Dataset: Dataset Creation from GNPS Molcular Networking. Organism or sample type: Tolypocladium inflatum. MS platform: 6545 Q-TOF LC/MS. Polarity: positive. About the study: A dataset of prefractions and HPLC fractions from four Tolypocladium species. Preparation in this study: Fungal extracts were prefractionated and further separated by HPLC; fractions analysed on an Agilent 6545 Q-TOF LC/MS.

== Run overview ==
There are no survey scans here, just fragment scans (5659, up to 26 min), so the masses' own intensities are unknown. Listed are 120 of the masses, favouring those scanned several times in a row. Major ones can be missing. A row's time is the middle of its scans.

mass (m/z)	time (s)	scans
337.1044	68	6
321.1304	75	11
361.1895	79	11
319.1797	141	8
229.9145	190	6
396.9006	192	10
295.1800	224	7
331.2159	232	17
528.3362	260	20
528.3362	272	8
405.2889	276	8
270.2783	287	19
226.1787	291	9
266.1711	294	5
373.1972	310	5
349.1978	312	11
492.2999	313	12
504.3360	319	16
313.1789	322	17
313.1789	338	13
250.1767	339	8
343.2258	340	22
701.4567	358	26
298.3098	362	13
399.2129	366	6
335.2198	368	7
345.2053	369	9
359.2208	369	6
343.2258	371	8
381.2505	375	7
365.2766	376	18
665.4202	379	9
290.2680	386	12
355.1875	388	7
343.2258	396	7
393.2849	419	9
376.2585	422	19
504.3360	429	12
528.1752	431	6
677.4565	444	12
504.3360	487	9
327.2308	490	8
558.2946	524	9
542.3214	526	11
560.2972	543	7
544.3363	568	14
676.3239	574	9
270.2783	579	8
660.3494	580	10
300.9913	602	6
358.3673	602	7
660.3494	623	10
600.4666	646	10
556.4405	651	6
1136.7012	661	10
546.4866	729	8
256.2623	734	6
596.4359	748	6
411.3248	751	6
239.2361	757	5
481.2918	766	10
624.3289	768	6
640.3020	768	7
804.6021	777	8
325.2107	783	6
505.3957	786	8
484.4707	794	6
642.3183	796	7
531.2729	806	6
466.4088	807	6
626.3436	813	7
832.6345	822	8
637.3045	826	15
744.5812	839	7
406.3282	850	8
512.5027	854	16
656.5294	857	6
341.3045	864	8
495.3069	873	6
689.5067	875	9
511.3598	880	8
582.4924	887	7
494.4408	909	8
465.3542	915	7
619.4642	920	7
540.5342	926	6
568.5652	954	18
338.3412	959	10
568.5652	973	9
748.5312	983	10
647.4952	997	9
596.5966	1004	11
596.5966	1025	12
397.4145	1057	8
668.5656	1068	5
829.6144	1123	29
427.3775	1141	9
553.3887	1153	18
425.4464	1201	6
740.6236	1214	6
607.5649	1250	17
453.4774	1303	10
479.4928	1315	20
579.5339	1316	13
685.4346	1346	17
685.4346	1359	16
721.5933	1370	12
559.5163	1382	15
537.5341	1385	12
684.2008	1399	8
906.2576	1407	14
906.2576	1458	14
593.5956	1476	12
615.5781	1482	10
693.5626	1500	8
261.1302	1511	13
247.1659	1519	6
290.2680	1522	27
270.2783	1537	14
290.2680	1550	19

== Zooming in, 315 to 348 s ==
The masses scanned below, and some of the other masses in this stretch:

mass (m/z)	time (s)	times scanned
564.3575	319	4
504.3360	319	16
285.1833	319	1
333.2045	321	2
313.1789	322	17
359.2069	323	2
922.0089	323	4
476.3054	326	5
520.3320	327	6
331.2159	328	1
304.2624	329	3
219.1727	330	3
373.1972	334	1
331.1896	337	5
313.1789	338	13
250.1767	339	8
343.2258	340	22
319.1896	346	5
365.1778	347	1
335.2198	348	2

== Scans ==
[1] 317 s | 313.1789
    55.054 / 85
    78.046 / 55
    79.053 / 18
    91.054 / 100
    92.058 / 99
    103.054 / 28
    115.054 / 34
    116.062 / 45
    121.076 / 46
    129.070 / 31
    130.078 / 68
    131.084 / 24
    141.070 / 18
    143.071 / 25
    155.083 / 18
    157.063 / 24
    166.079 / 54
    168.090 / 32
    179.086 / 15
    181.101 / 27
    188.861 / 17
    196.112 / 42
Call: The ion is C20H25O3+.
Peak assignments:
181.101: C14H13+
179.086: C14H11+
143.071: C7H11O3+
141.070: C11H9+
130.078: C10H10+•
129.070: C10H9+
116.062: C9H8+•
115.054: C9H7+
103.054: C8H7+
91.054: C7H7+
79.053: C6H7+
78.046: C6H6+•
55.054: C4H7+

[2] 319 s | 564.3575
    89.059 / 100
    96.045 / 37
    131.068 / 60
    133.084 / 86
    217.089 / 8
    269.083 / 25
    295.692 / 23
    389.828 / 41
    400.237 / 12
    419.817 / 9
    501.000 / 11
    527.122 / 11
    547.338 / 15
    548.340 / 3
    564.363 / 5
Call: The ion is C24H54NO13+. Some main peaks are unassigned, so the spectrum may be mixed.

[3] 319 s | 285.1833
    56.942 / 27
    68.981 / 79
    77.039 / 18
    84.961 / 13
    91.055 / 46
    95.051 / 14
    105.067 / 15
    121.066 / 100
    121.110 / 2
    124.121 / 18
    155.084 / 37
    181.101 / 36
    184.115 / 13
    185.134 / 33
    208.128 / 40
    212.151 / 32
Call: Tentative composition C19H25O2+. May be an in-source fragment. Some main peaks are unassigned, so the spectrum may be mixed.

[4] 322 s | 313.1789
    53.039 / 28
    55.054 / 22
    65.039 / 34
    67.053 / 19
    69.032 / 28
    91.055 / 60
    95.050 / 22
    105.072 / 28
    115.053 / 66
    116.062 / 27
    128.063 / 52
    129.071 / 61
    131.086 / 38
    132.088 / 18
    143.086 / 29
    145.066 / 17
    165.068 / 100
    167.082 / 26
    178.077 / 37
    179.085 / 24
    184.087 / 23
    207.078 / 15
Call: The ion is C20H25O3+.
Structure candidates for C20H24O3 [M+H]+, most likely first:
0.32 trenbolone acetate, CC(=O)OC1CCC2C3CCC4=CC(=O)CCC4=C3C=CC12C
0.68 not listed
Peak assignments:
179.085: C14H11+
178.077: C14H10+•
145.066: C10H9O+
143.086: C11H11+
131.086: C10H11+
129.071: C10H9+
128.063: C10H8+•
116.062: C9H8+•
95.050: C6H7O+
91.055: C7H7+
65.039: C5H5+
55.054: C4H7+
53.039: C4H5+

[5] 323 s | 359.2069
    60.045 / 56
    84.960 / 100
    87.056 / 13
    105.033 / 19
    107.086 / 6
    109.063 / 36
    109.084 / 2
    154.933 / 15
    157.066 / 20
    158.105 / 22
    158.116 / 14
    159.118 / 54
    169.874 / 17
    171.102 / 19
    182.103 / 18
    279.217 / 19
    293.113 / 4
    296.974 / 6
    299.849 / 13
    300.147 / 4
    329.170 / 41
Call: By mass alone: 171.102 C9H15O3+, 159.118 C12H15+, 107.086 C8H11+, 87.056 C3H7N2O+, 60.045 C2H6NO+.

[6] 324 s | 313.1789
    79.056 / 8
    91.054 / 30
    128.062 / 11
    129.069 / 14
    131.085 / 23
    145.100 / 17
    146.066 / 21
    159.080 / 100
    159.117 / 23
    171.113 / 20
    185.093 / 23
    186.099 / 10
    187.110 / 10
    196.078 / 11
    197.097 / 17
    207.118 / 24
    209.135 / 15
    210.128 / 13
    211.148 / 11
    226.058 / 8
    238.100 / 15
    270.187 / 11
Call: Ion C20H25O3+, likely [M+H]+ of C20H24O3; structure open.
Peak assignments:
238.100: C16H14O2+•
211.148: C16H19+
197.097: C14H13O+
159.117: C12H15+
159.080: C11H11O+
131.085: C10H11+
129.069: C10H9+
128.062: C10H8+•
91.054: C7H7+

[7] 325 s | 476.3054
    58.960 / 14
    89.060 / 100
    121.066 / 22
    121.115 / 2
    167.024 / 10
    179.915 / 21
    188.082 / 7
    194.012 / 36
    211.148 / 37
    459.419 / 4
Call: Likely decaethylene glycol, OCCOCCOCCOCCOCCOCCOCCOCCOCCOCCO (C20H42O11, [M+NH4]+).
Structure candidates for C20H42O11 [M+NH4]+, most likely first:
0.75 decaethylene glycol, OCCOCCOCCOCCOCCOCCOCCOCCOCCOCCO
0.25 not listed
Peak assignments:
211.148: C16H19+
121.066: C8H9O+
89.060: C4H9O2+ from *CCOCCO

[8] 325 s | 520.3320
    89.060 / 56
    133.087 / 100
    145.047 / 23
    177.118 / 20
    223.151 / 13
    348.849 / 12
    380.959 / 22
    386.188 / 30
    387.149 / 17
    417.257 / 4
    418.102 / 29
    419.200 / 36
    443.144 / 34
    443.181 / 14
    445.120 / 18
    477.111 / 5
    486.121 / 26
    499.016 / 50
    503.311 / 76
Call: Tentative composition C22H50NO12+. Some main peaks are unassigned, so the spectrum may be mixed.

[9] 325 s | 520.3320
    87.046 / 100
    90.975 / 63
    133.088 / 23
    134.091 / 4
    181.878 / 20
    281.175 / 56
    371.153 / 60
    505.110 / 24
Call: Tentative composition C22H50NO12+. Some main peaks are unassigned, so the spectrum may be mixed.

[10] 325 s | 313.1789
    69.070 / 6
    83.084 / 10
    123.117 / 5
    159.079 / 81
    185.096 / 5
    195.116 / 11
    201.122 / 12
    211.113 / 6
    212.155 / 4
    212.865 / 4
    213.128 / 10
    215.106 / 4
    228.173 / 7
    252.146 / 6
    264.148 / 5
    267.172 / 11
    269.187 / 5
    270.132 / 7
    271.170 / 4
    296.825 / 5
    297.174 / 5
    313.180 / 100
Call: Ion C20H25O3+, likely [M+H]+ of C20H24O3; structure open.

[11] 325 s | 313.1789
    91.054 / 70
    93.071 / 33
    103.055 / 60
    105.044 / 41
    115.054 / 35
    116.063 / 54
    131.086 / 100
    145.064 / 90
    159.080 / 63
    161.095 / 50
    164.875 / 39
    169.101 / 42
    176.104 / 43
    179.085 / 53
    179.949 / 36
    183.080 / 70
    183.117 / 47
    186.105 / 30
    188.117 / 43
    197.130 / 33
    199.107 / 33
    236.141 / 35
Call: Ion C20H25O3+, likely [M+H]+ of C20H24O3; structure open.
Structure candidates for C20H24O3 [M+H]+, most likely first:
0.20 C#CC1(O)CCC2C3CC(O)c4cc(O)ccc4C3CCC21C
0.80 not listed
Peak assignments:
236.141: C14H20O3+•
186.105: C13H14O+•
183.117: C14H15+
183.080: C13H11O+
179.085: C14H11+
169.101: C13H13+
159.080: C11H11O+
131.086: C10H11+
116.063: C9H8+•
115.054: C9H7+
103.055: C8H7+
91.054: C7H7+

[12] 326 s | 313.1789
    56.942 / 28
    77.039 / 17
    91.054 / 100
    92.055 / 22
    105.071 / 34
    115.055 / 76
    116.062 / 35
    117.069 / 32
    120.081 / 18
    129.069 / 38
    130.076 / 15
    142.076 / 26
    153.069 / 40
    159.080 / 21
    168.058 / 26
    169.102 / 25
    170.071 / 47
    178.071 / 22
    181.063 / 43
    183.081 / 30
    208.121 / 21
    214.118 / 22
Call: By mass alone: 120.081 C8H10N+, 115.055 C9H7+, 91.054 C7H7+, 77.039 C6H5+.

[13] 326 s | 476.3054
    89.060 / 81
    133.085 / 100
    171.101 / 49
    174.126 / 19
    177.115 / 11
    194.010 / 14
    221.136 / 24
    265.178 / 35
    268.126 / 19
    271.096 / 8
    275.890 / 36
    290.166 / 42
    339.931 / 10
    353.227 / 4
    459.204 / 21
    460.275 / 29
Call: Tentative composition C20H46NO11+. This scan alone may not settle the call.

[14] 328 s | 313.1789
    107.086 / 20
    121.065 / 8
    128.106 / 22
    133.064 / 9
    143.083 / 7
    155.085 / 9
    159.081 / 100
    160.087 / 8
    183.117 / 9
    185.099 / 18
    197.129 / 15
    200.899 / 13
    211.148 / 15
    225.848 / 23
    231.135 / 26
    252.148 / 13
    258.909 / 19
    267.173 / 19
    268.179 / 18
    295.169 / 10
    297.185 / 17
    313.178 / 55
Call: Mass differences fit H2O to 295.169. By mass alone: 155.085 C12H11+, 121.065 C8H9O+, 107.086 C8H11+.

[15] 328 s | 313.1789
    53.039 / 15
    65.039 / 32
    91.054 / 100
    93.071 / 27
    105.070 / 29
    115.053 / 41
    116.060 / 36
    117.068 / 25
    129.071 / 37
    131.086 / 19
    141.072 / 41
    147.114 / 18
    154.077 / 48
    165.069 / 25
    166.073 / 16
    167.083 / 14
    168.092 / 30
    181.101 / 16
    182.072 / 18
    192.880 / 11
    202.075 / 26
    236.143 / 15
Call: The ion is C20H25O3+.
Structure candidates for C20H24O3 [M+H]+, most likely first:
0.24 trenbolone acetate, CC(=O)OC1CCC2C3CCC4=CC(=O)CCC4=C3C=CC12C
0.76 not listed
Peak assignments:
181.101: C14H13+
154.077: C12H10+•
131.086: C10H11+
129.071: C10H9+
115.053: C9H7+
105.070: C8H9+
93.071: C7H9+
91.054: C7H7+
65.039: C5H5+
53.039: C4H5+

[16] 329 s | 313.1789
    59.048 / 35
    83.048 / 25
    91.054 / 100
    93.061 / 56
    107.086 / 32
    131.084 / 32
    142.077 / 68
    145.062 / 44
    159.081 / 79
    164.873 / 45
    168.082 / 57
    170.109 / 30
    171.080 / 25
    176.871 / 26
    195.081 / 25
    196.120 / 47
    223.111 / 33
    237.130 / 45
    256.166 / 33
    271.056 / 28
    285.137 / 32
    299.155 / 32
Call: The ion is C20H25O3+. Some main peaks are unassigned, so the spectrum may be mixed.

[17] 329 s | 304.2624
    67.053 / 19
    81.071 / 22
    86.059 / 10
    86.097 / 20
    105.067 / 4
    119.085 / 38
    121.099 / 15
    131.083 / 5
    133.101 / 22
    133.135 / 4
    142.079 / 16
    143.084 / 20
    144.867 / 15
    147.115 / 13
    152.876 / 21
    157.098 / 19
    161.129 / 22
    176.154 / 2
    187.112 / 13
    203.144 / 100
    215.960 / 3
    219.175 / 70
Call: Ion C20H34NO+, likely [M+H]+ of C20H33NO; structure open.
Structure candidates for C20H33NO [M+H]+, most likely first:
0.17 2,6-ditert-butyl-4-(piperidin-1-ylmethyl)phenol, CC(C)(C)c1cc(CN2CCCCC2)cc(C(C)(C)C)c1O
0.04 2,6-ditert-butyl-4-[(cyclopentylamino)methyl]phenol, CC(C)(C)c1cc(CNC2CCCC2)cc(C(C)(C)C)c1O
0.79 not listed
Peak assignments:
219.175: C15H23O+ (C5H11N lost)
203.144: C14H19O+
133.101: C10H13+
119.085: C9H11+
86.097: C5H12N+
81.071: C6H9+

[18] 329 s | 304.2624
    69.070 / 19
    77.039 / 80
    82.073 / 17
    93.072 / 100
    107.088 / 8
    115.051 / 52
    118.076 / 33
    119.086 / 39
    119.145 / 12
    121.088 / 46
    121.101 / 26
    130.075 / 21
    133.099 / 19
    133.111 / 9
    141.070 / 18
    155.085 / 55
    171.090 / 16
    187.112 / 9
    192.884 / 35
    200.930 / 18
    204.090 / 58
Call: Tentative composition C20H34NO+. Some main peaks are unassigned, so the spectrum may be mixed.

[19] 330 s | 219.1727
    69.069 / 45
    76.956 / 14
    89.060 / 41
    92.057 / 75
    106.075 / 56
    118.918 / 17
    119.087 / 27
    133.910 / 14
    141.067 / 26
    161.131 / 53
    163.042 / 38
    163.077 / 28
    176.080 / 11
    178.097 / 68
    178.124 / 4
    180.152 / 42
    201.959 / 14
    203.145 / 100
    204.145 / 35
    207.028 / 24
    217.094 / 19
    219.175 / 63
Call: Tentative composition C15H23O+. May be an in-source fragment. Some main peaks are unassigned, so the spectrum may be mixed.

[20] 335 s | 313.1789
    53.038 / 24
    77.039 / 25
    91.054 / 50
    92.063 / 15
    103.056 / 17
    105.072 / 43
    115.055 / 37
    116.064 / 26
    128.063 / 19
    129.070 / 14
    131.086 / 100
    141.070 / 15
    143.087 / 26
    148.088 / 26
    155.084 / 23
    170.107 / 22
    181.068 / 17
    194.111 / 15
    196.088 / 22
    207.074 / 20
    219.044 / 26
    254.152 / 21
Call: The ion is C20H25O3+.
Structure candidates for C20H24O3 [M+H]+, most likely first:
0.12 trenbolone acetate, CC(=O)OC1CCC2C3CCC4=CC(=O)CCC4=C3C=CC12C
0.03 Rubifolide, C=C(C)C1CCC2=CC(CC(C)=Cc3cc(C)c(o3)C1)OC2=O
0.85 not listed
Peak assignments:
196.088: C14H12O+•
148.088: C10H12O+•
141.070: C11H9+
131.086: C10H11+
129.070: C10H9+
128.063: C10H8+•
115.055: C9H7+
92.063: C7H8+•
91.054: C7H7+
77.039: C6H5+
53.038: C4H5+

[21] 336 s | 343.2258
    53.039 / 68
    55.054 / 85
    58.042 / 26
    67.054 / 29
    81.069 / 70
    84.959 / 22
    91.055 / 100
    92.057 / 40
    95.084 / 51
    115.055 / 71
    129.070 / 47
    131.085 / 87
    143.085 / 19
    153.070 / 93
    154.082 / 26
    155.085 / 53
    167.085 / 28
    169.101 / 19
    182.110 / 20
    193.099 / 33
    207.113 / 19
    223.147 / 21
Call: The ion is C22H31O3+.
Peak assignments:
169.101: C13H13+
167.085: C13H11+
155.085: C12H11+
153.070: C12H9+
143.085: C11H11+
131.085: C10H11+
129.070: C10H9+
115.055: C9H7+
91.055: C7H7+
81.069: C6H9+
67.054: C5H7+
55.054: C4H7+
53.039: C4H5+

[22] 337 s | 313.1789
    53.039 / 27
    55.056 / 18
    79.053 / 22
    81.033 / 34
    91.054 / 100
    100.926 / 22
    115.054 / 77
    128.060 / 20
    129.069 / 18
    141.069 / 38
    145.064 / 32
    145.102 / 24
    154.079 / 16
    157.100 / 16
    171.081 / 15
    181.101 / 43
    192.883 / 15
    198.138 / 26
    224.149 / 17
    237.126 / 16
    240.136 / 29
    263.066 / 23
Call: The ion is C20H25O3+.
Structure candidates for C20H24O3 [M+H]+, most likely first:
0.12 trenbolone acetate, CC(=O)OC1CCC2C3CCC4=CC(=O)CCC4=C3C=CC12C
0.88 not listed
Peak assignments:
181.101: C14H13+
171.081: C12H11O+
154.079: C12H10+•
145.102: C11H13+
145.064: C10H9O+
129.069: C10H9+
115.054: C9H7+
91.054: C7H7+
81.033: C5H5O+
53.039: C4H5+

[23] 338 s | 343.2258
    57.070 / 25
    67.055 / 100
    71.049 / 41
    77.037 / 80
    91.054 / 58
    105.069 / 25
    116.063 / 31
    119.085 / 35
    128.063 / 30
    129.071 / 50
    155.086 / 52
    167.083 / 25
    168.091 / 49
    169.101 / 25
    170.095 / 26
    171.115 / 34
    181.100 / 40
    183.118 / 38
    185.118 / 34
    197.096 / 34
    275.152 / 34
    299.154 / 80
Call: The ion is C22H31O3+.
Structure candidates for C22H32O4 [M+H-H2O]+, most likely first:
0.24 Iloprost, CC#CCC(C)C(O)C=CC1C(O)CC2CC(=CCCCC(=O)O)CC21
0.76 not listed
Peak assignments:
197.096: C14H13O+
185.118: C10H17O3+
183.118: C14H15+
169.101: C13H13+
155.086: C12H11+
129.071: C10H9+
128.063: C10H8+•
119.085: C9H11+
116.063: C9H8+•
105.069: C8H9+
91.054: C7H7+
71.049: C4H7O+
67.055: C5H7+
57.070: C4H9+

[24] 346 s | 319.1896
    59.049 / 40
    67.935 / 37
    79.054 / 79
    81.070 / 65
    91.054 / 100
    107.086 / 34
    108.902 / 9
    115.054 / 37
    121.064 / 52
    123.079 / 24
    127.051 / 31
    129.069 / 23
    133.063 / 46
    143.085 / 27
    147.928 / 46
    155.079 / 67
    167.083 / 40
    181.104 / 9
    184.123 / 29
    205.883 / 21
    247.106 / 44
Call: Tentative composition C19H27O4+.
Structure candidates for C19H26O4 [M+H]+, most likely first:
0.17 CC1(C)OCC(CC=CCCCC(=O)O)C(c2ccccc2)O1
0.05 7-(2,2-dimethyl-4-phenyl-1,3-dioxan-5-yl)hept-2-enoic acid, CC1(C)OCC(CCCCC=CC(=O)O)C(c2ccccc2)O1
0.78 not listed
Peak assignments:
143.085: C11H11+
121.064: C8H9O+
115.054: C9H7+
107.086: C8H11+
91.054: C7H7+
81.070: C6H9+
79.054: C6H7+
59.049: C3H7O+

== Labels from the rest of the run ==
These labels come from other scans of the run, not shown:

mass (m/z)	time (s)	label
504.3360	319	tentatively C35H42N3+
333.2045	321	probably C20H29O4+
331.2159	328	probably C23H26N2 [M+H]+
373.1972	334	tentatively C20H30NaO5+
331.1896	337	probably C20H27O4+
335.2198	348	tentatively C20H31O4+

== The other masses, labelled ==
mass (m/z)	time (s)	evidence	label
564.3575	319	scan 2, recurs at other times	probably C24H54NO13+ (the spectrum may be mixed) (perhaps background, or a peak's tail)
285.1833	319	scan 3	tentatively C19H25O2+ (the spectrum may be mixed)
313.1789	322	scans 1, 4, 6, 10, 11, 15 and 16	probably C20H24O3 [M+H]+
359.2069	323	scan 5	unknown
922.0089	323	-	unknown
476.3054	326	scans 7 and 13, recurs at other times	likely decaethylene glycol, C20H42O11 [M+NH4]+, usually a lab contaminant (perhaps background, or a peak's tail)
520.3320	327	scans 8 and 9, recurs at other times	tentatively C22H50NO12+ (the spectrum may be mixed) (perhaps background, or a peak's tail)
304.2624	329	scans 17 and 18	probably C20H33NO [M+H]+
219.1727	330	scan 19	tentatively C15H23O+ (the spectrum may be mixed)
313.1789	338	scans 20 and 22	C20H25O3+
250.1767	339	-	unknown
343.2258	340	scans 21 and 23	C22H31O3+
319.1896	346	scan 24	tentatively C19H27O4+
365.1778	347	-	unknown